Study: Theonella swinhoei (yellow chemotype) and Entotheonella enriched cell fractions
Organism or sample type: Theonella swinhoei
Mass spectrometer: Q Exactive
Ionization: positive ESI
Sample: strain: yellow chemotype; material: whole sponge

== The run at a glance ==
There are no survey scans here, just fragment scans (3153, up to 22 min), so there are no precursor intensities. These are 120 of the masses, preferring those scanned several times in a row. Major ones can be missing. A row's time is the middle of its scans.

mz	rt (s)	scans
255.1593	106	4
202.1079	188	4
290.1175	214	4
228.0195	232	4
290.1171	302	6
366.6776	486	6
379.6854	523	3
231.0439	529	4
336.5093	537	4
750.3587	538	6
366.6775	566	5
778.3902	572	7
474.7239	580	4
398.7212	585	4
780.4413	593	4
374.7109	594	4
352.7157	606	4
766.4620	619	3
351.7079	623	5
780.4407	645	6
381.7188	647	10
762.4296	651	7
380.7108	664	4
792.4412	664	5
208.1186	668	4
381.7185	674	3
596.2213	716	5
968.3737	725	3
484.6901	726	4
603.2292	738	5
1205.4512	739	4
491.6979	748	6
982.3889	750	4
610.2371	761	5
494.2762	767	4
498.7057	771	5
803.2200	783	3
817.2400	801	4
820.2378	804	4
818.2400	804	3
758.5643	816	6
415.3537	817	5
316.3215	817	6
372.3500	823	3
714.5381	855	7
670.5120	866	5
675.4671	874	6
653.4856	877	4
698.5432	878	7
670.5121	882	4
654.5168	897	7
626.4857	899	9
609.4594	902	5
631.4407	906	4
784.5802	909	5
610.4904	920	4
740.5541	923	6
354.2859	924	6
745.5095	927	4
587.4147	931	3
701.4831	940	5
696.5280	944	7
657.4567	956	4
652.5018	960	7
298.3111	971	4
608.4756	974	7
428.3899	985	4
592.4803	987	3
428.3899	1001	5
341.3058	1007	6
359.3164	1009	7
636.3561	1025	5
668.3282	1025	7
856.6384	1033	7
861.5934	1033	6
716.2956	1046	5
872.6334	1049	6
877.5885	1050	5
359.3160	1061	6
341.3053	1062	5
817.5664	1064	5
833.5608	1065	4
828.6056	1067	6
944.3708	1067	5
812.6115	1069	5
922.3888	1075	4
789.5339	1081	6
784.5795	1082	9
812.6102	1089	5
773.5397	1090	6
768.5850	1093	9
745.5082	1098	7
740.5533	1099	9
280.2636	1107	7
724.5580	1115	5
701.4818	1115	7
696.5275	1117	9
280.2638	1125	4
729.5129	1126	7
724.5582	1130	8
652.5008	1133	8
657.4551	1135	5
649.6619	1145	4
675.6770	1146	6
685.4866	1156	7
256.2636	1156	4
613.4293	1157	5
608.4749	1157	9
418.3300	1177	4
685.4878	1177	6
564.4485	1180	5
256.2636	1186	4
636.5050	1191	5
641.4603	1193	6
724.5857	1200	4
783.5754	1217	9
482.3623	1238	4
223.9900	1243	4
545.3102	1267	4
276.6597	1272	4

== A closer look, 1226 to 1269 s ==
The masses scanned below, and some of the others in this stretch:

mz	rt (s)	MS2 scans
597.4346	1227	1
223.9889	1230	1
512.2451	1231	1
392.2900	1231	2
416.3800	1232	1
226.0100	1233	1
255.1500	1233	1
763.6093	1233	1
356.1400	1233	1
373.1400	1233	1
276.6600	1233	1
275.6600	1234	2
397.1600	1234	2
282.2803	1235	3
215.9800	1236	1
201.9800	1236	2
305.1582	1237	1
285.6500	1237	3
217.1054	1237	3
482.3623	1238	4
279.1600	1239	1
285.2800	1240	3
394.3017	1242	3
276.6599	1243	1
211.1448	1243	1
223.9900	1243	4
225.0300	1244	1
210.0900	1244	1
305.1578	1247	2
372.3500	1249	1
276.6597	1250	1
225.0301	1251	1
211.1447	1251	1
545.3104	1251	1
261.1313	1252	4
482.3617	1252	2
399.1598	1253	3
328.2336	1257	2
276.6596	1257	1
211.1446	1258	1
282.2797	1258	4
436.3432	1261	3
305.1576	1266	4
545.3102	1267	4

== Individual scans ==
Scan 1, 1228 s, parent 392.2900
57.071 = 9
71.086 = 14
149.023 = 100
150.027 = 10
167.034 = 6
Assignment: Fragments with one fitting formula: 71.086 C5H11+, 57.071 C4H9+.

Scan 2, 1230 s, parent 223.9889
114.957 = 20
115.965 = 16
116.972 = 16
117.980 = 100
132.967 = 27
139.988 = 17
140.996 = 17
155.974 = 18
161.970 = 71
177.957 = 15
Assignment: Reads as inorganic or metal-containing ion.

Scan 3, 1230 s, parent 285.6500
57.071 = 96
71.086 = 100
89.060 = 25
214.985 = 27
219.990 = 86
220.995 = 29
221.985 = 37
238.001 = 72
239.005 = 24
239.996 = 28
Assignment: Fragments with one fitting formula: 71.086 C5H11+, 57.071 C4H9+.

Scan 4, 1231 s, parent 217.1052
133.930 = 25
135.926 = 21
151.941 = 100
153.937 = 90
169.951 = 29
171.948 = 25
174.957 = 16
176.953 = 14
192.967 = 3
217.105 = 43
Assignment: Reads as inorganic or metal-containing ion.

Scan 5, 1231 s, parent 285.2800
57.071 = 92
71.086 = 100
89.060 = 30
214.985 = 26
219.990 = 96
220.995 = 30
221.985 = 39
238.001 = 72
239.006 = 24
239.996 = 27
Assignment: The ion is C18H37O2+. Much of the strong signal is not assigned to this ion.

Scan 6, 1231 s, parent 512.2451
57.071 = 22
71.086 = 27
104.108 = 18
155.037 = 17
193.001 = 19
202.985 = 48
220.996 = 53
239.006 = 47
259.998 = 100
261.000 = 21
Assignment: Fragments with one fitting formula: 104.108 C5H14NO+, 71.086 C5H11+, 57.071 C4H9+.

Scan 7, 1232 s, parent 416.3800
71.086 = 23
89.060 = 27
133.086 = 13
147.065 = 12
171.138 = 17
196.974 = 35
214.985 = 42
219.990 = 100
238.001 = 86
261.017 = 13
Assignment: Fragments with one fitting formula: 133.086 C6H13O3+, 89.060 C4H9O2+, 71.086 C5H11+.

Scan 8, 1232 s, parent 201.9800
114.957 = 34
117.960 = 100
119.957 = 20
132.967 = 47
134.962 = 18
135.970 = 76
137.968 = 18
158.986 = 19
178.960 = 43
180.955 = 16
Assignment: Reads as inorganic or metal-containing ion.

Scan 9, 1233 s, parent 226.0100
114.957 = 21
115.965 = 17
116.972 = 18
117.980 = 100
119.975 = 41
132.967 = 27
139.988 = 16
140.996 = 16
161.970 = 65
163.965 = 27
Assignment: Reads as inorganic or metal-containing ion.

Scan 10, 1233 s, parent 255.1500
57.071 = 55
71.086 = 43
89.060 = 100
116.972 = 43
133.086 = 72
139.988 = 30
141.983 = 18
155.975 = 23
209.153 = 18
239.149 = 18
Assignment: Best ion formula, uncertain: C16H19N2O+. The call may need more than this one scan. Much of the strong signal is not assigned to this ion.

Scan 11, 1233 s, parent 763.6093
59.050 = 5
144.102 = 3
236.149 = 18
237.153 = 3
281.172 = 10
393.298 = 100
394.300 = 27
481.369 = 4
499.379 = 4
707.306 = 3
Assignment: Tentatively Di(2-ethylhexyl) adipate, CCCCC(CC)COC(=O)CCCCC(=O)OCC(CC)CCCC (C22H42O4, [2M+Na]+). This ion alone may not settle the call.
Annotated peaks:
  393.298 C22H42NaO4+
  281.172 C14H26NaO4+
  59.050 C3H7O+

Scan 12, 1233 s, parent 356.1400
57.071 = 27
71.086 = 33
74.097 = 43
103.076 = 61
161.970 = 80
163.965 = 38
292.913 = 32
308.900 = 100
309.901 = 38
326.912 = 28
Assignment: Fragments with one fitting formula: 103.076 C5H11O2+, 74.097 C4H12N+, 71.086 C5H11+, 57.071 C4H9+.

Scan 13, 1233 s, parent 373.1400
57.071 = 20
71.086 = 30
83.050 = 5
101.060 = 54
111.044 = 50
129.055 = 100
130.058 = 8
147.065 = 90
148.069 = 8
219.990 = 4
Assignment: Fragments with one fitting formula: 129.055 C6H9O3+, 111.044 C6H7O2+, 101.060 C5H9O2+, 71.086 C5H11+, 57.071 C4H9+.

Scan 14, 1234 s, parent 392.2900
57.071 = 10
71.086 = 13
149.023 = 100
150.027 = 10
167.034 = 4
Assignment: Fragments with one fitting formula: 71.086 C5H11+, 57.071 C4H9+.

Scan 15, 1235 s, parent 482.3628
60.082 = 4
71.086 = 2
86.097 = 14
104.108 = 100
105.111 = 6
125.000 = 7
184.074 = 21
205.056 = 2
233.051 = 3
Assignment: Lipid LPC O-16:0 (C24H52NO6P, [M+H]+), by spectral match. Class: ether lysophosphatidylcholine.
Annotated peaks:
  184.074 C5H15NO4P+
  125.000 C2H6O4P+
  104.108 C5H14NO+
  86.097 C5H12N+
  71.086 C5H11+
  60.082 C3H10N+

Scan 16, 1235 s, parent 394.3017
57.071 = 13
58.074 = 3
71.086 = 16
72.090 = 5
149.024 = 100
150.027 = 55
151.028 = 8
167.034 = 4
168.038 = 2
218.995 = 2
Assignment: The ion is C22H42NaO4+. The selected precursor is its M+1 isotope peak.

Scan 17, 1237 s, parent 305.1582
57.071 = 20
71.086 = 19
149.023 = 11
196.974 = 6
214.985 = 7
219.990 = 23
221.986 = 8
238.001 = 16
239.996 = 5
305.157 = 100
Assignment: Fragments with one fitting formula: 71.086 C5H11+, 57.071 C4H9+.

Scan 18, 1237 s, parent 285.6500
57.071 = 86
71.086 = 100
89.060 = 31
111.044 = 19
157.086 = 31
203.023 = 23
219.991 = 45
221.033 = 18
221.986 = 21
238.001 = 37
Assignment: Fragments with one fitting formula: 71.086 C5H11+, 57.071 C4H9+.

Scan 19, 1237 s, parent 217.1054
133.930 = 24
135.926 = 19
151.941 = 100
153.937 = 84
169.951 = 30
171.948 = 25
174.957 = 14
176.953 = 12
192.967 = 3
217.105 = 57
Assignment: Reads as inorganic or metal-containing ion.

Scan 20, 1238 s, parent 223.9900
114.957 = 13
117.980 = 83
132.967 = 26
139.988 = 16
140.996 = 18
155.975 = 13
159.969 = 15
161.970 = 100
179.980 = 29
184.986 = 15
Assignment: Reads as inorganic or metal-containing ion.

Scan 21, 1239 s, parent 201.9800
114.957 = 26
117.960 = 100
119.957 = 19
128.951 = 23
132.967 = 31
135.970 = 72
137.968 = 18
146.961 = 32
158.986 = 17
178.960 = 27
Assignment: Reads as inorganic or metal-containing ion.

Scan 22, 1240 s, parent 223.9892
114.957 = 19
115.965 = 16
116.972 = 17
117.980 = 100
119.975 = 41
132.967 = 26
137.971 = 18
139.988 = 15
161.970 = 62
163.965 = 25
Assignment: Reads as inorganic or metal-containing ion.

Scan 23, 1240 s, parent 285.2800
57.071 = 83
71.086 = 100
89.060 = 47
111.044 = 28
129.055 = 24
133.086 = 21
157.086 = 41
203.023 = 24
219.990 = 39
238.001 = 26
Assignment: Best ion formula, uncertain: C18H37O2+.

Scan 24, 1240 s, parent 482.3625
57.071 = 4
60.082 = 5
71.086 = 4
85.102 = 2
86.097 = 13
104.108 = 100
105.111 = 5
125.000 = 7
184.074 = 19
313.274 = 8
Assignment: Likely formula C24H52NO6P ([M+H]+, ion C24H53NO6P+). Likely class: Glycerophospholipids.
Annotated peaks:
  313.274 C19H37O3+
  184.074 C5H15NO4P+
  125.000 C2H6O4P+
  104.108 C5H14NO+
  86.097 C5H12N+
  60.082 C3H10N+

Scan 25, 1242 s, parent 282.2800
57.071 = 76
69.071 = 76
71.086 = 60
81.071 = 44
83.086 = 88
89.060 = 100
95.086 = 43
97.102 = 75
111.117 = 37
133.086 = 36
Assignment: The ion is C18H36NO+.
Annotated peaks:
  111.117 C8H15+
  97.102 C7H13+
  95.086 C7H11+
  83.086 C6H11+
  81.071 C6H9+
  71.086 C5H11+
  69.071 C5H9+
  57.071 C4H9+

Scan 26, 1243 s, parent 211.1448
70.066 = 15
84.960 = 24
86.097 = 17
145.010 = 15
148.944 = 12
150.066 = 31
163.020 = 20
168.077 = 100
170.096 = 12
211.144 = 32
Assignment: Best ion formula, uncertain: C11H19N2O2+. The call may need more than this one scan. Much of the strong signal is not assigned to this ion.

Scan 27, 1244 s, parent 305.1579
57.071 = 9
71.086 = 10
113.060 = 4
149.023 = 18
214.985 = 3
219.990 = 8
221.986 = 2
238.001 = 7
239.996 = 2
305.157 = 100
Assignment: Fragments with one fitting formula: 113.060 C6H9O2+, 71.086 C5H11+, 57.071 C4H9+.

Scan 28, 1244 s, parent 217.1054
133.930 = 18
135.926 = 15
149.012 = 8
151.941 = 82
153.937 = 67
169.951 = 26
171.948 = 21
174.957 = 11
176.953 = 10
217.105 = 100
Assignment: Reads as inorganic or metal-containing ion. This scan alone may not settle the call.

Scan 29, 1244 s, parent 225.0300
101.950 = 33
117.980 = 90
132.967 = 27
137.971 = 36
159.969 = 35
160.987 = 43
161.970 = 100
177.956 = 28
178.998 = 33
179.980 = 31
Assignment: Reads as inorganic or metal-containing ion.

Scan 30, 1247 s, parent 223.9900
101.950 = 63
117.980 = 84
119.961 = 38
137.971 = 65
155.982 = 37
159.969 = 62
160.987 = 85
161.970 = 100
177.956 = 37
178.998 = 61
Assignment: Reads as inorganic or metal-containing ion.

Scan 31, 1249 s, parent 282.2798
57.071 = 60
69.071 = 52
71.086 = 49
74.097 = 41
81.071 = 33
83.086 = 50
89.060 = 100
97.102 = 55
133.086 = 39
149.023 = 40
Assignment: The ion is C18H36NO+. Likely class: Fatty Acyls.
Annotated peaks:
  97.102 C7H13+
  83.086 C6H11+
  81.071 C6H9+
  74.097 C4H12N+
  71.086 C5H11+
  69.071 C5H9+
  57.071 C4H9+

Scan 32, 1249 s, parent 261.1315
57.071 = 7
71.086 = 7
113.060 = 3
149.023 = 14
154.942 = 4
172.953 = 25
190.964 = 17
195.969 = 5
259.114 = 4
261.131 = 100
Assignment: Best ion formula, uncertain: C10H22NaO6+. The call may need more than this one scan.

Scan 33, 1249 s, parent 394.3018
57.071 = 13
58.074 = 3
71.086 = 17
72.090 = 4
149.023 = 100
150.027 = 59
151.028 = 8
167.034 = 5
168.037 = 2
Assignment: Fragments with one fitting formula: 71.086 C5H11+, 57.071 C4H9+.

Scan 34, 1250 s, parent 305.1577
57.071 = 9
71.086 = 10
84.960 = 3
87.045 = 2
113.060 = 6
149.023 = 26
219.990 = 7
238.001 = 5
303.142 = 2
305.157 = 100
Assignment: Fragments with one fitting formula: 113.060 C6H9O2+, 87.045 C4H7O2+, 71.086 C5H11+, 57.071 C4H9+. Tentative formulas, best first: C12H26NaO7+ 0.11.

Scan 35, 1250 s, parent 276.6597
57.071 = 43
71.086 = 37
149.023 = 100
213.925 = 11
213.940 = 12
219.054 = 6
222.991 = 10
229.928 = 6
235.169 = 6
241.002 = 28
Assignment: Fragments with one fitting formula: 71.086 C5H11+.

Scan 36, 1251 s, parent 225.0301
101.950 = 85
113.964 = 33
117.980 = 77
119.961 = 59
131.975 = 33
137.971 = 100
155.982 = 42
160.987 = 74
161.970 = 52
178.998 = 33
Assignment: Reads as inorganic or metal-containing ion.

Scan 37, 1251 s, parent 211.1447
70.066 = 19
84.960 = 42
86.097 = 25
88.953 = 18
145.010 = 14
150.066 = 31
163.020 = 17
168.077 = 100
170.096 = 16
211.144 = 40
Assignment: Likely formula C11H18N2O2 ([M+H]+, ion C11H19N2O2+). Much of the strong signal is not assigned to this ion.

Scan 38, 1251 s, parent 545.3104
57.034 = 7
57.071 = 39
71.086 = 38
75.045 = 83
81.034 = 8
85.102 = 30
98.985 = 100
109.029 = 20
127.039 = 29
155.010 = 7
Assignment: A weak lead: LPI O-15:0, C24H49O11P, [M+H]+.
Annotated peaks:
  155.010 C3H8O5P+
  127.039 C6H7O3+
  109.029 C6H5O2+
  98.985 H4O4P+
  85.102 C6H13+
  81.034 C5H5O+
  75.045 C3H7O2+
  71.086 C5H11+
  57.071 C4H9+
  57.034 C3H5O+

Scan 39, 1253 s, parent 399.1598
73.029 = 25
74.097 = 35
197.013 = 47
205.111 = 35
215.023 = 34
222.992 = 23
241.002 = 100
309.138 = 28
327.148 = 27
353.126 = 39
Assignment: Fragments with one fitting formula: 74.097 C4H12N+, 73.029 C3H5O2+.

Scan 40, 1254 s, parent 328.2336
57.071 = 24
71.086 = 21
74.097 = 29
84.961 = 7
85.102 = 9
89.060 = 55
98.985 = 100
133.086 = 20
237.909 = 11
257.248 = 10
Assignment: Best ion formula, uncertain: C14H34NO7+.
Annotated peaks:
  133.086 C6H13O3+
  89.060 C4H9O2+
  85.102 C6H13+
  71.086 C5H11+
  57.071 C4H9+

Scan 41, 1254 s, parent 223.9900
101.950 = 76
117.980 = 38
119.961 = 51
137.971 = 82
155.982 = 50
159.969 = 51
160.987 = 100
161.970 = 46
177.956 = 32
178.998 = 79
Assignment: Reads as inorganic or metal-containing ion.

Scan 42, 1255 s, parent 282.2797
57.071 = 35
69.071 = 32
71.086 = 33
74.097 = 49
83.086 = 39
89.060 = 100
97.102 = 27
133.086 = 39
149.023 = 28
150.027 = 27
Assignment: The ion is C18H36NO+. Likely class: Fatty Acyls.
Annotated peaks:
  97.102 C7H13+
  83.086 C6H11+
  74.097 C4H12N+
  71.086 C5H11+
  69.071 C5H9+
  57.071 C4H9+

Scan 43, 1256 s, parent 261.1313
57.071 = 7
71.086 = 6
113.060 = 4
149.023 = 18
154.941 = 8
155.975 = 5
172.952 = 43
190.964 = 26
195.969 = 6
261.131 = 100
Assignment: Fragments with one fitting formula: 71.086 C5H11+.

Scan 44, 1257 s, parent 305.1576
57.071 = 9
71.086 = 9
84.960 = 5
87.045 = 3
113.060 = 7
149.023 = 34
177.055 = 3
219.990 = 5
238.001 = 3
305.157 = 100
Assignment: Fragments with one fitting formula: 113.060 C6H9O2+, 87.045 C4H7O2+, 71.086 C5H11+.

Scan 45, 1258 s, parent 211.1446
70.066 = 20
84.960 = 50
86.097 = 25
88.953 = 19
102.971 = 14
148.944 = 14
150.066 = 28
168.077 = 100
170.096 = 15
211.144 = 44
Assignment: Likely formula C11H18N2O2 ([M+H]+, ion C11H19N2O2+). Much of the strong signal is not assigned to this ion.

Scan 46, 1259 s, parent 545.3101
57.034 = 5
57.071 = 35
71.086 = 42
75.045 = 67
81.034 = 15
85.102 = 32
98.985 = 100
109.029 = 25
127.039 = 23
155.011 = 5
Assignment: A weak lead: LPI O-15:0, C24H49O11P, [M+H]+.
Annotated peaks:
  155.011 C3H8O5P+
  127.039 C6H7O3+
  109.029 C6H5O2+
  98.985 H4O4P+
  85.102 C6H13+
  81.034 C5H5O+
  75.045 C3H7O2+
  71.086 C5H11+
  57.071 C4H9+
  57.034 C3H5O+

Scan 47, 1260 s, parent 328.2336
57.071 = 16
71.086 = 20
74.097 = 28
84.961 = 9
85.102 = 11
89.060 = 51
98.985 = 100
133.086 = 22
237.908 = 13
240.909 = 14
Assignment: Best ion formula, uncertain: C14H34NO7+.
Annotated peaks:
  133.086 C6H13O3+
  89.060 C4H9O2+
  85.102 C6H13+
  71.086 C5H11+
  57.071 C4H9+

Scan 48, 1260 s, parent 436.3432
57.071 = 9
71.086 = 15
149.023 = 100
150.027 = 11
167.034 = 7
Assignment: Likely formula C26H42O4 ([M+NH4]+, ion C26H46NO4+). Likely class: Benzene and substituted derivatives.
Candidates for C26H42O4 [M+NH4]+, with the chance of each:
  Dinonyl phthalate, CCCCCCCCCOC(=O)c1ccccc1C(=O)OCCCCCCCCC (0.11)
  Octyl decyl phthalate, CCCCCCCCCCOC(=O)c1ccccc1C(=O)OCCCCCCCC (0.05)
  1-O-heptyl 2-O-undecyl benzene-1,2-dicarboxylate, CCCCCCCCCCCOC(=O)c1ccccc1C(=O)OCCCCCCC (0.04)
  bis(2-ethylheptyl) benzene-1,2-dicarboxylate, CCCCCC(CC)COC(=O)c1ccccc1C(=O)OCC(CC)CCCCC (0.03)
  something else (0.77)
Annotated peaks:
  167.034 C8H7O4+
  149.023 C8H5O3+
  71.086 C5H11+
  57.071 C4H9+

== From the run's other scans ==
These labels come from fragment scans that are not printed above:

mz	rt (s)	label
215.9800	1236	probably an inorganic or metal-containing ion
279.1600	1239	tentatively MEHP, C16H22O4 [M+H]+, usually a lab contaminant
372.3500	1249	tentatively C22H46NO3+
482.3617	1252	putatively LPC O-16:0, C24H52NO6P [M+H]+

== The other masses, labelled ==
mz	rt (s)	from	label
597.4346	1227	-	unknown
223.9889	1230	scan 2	probably an inorganic or metal-containing ion
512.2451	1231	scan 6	unknown
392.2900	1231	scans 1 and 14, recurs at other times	unknown (perhaps background, or a peak's tail)
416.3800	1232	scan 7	unknown
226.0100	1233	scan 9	probably an inorganic or metal-containing ion
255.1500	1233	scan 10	tentatively C16H19N2O+ (the spectrum may be mixed)
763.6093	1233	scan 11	tentatively Di(2-ethylhexyl) adipate, C22H42O4 [2M+Na]+, usually a lab contaminant
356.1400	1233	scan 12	unknown
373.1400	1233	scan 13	unknown
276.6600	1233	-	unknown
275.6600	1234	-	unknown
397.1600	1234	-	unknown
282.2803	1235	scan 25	C18H36NO+
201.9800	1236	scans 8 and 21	probably an inorganic or metal-containing ion
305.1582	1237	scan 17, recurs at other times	unknown (perhaps background, or a peak's tail)
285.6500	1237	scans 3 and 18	unknown
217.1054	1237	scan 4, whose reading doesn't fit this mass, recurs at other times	unknown (perhaps background, or a peak's tail)
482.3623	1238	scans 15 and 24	putatively LPC O-16:0, C24H52NO6P [M+H]+
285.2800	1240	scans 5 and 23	probably C18H37O2+ (the spectrum may be mixed)
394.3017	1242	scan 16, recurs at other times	perhaps an isotope peak of C22H42NaO4+ (perhaps background, or a peak's tail)
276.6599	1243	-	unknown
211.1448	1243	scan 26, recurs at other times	tentatively C11H19N2O2+ (the spectrum may be mixed) (perhaps background, or a peak's tail)
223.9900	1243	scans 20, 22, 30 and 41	probably an inorganic or metal-containing ion
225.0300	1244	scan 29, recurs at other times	probably an inorganic or metal-containing ion (perhaps background, or a peak's tail)
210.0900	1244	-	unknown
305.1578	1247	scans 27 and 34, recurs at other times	unknown (perhaps background, or a peak's tail)
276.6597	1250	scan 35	unknown
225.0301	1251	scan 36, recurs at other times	probably an inorganic or metal-containing ion (perhaps background, or a peak's tail)
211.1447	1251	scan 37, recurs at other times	probably C11H18N2O2 [M+H]+ (the spectrum may be mixed) (perhaps background, or a peak's tail)
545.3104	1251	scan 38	tentatively LPI O-15:0, C24H49O11P [M+H]+
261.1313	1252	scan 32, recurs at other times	tentatively C10H22NaO6+ (perhaps background, or a peak's tail)
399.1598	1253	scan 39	unknown
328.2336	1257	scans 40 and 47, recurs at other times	tentatively C14H34NO7+ (perhaps background, or a peak's tail)
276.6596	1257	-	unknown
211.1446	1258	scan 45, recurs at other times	probably C11H18N2O2 [M+H]+ (the spectrum may be mixed) (perhaps background, or a peak's tail)
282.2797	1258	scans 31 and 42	C18H36NO+
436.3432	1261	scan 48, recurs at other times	probably C26H42O4 [M+NH4]+ (perhaps background, or a peak's tail)
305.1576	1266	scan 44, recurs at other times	unknown (perhaps background, or a peak's tail)
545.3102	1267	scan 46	tentatively LPI O-15:0, C24H49O11P [M+H]+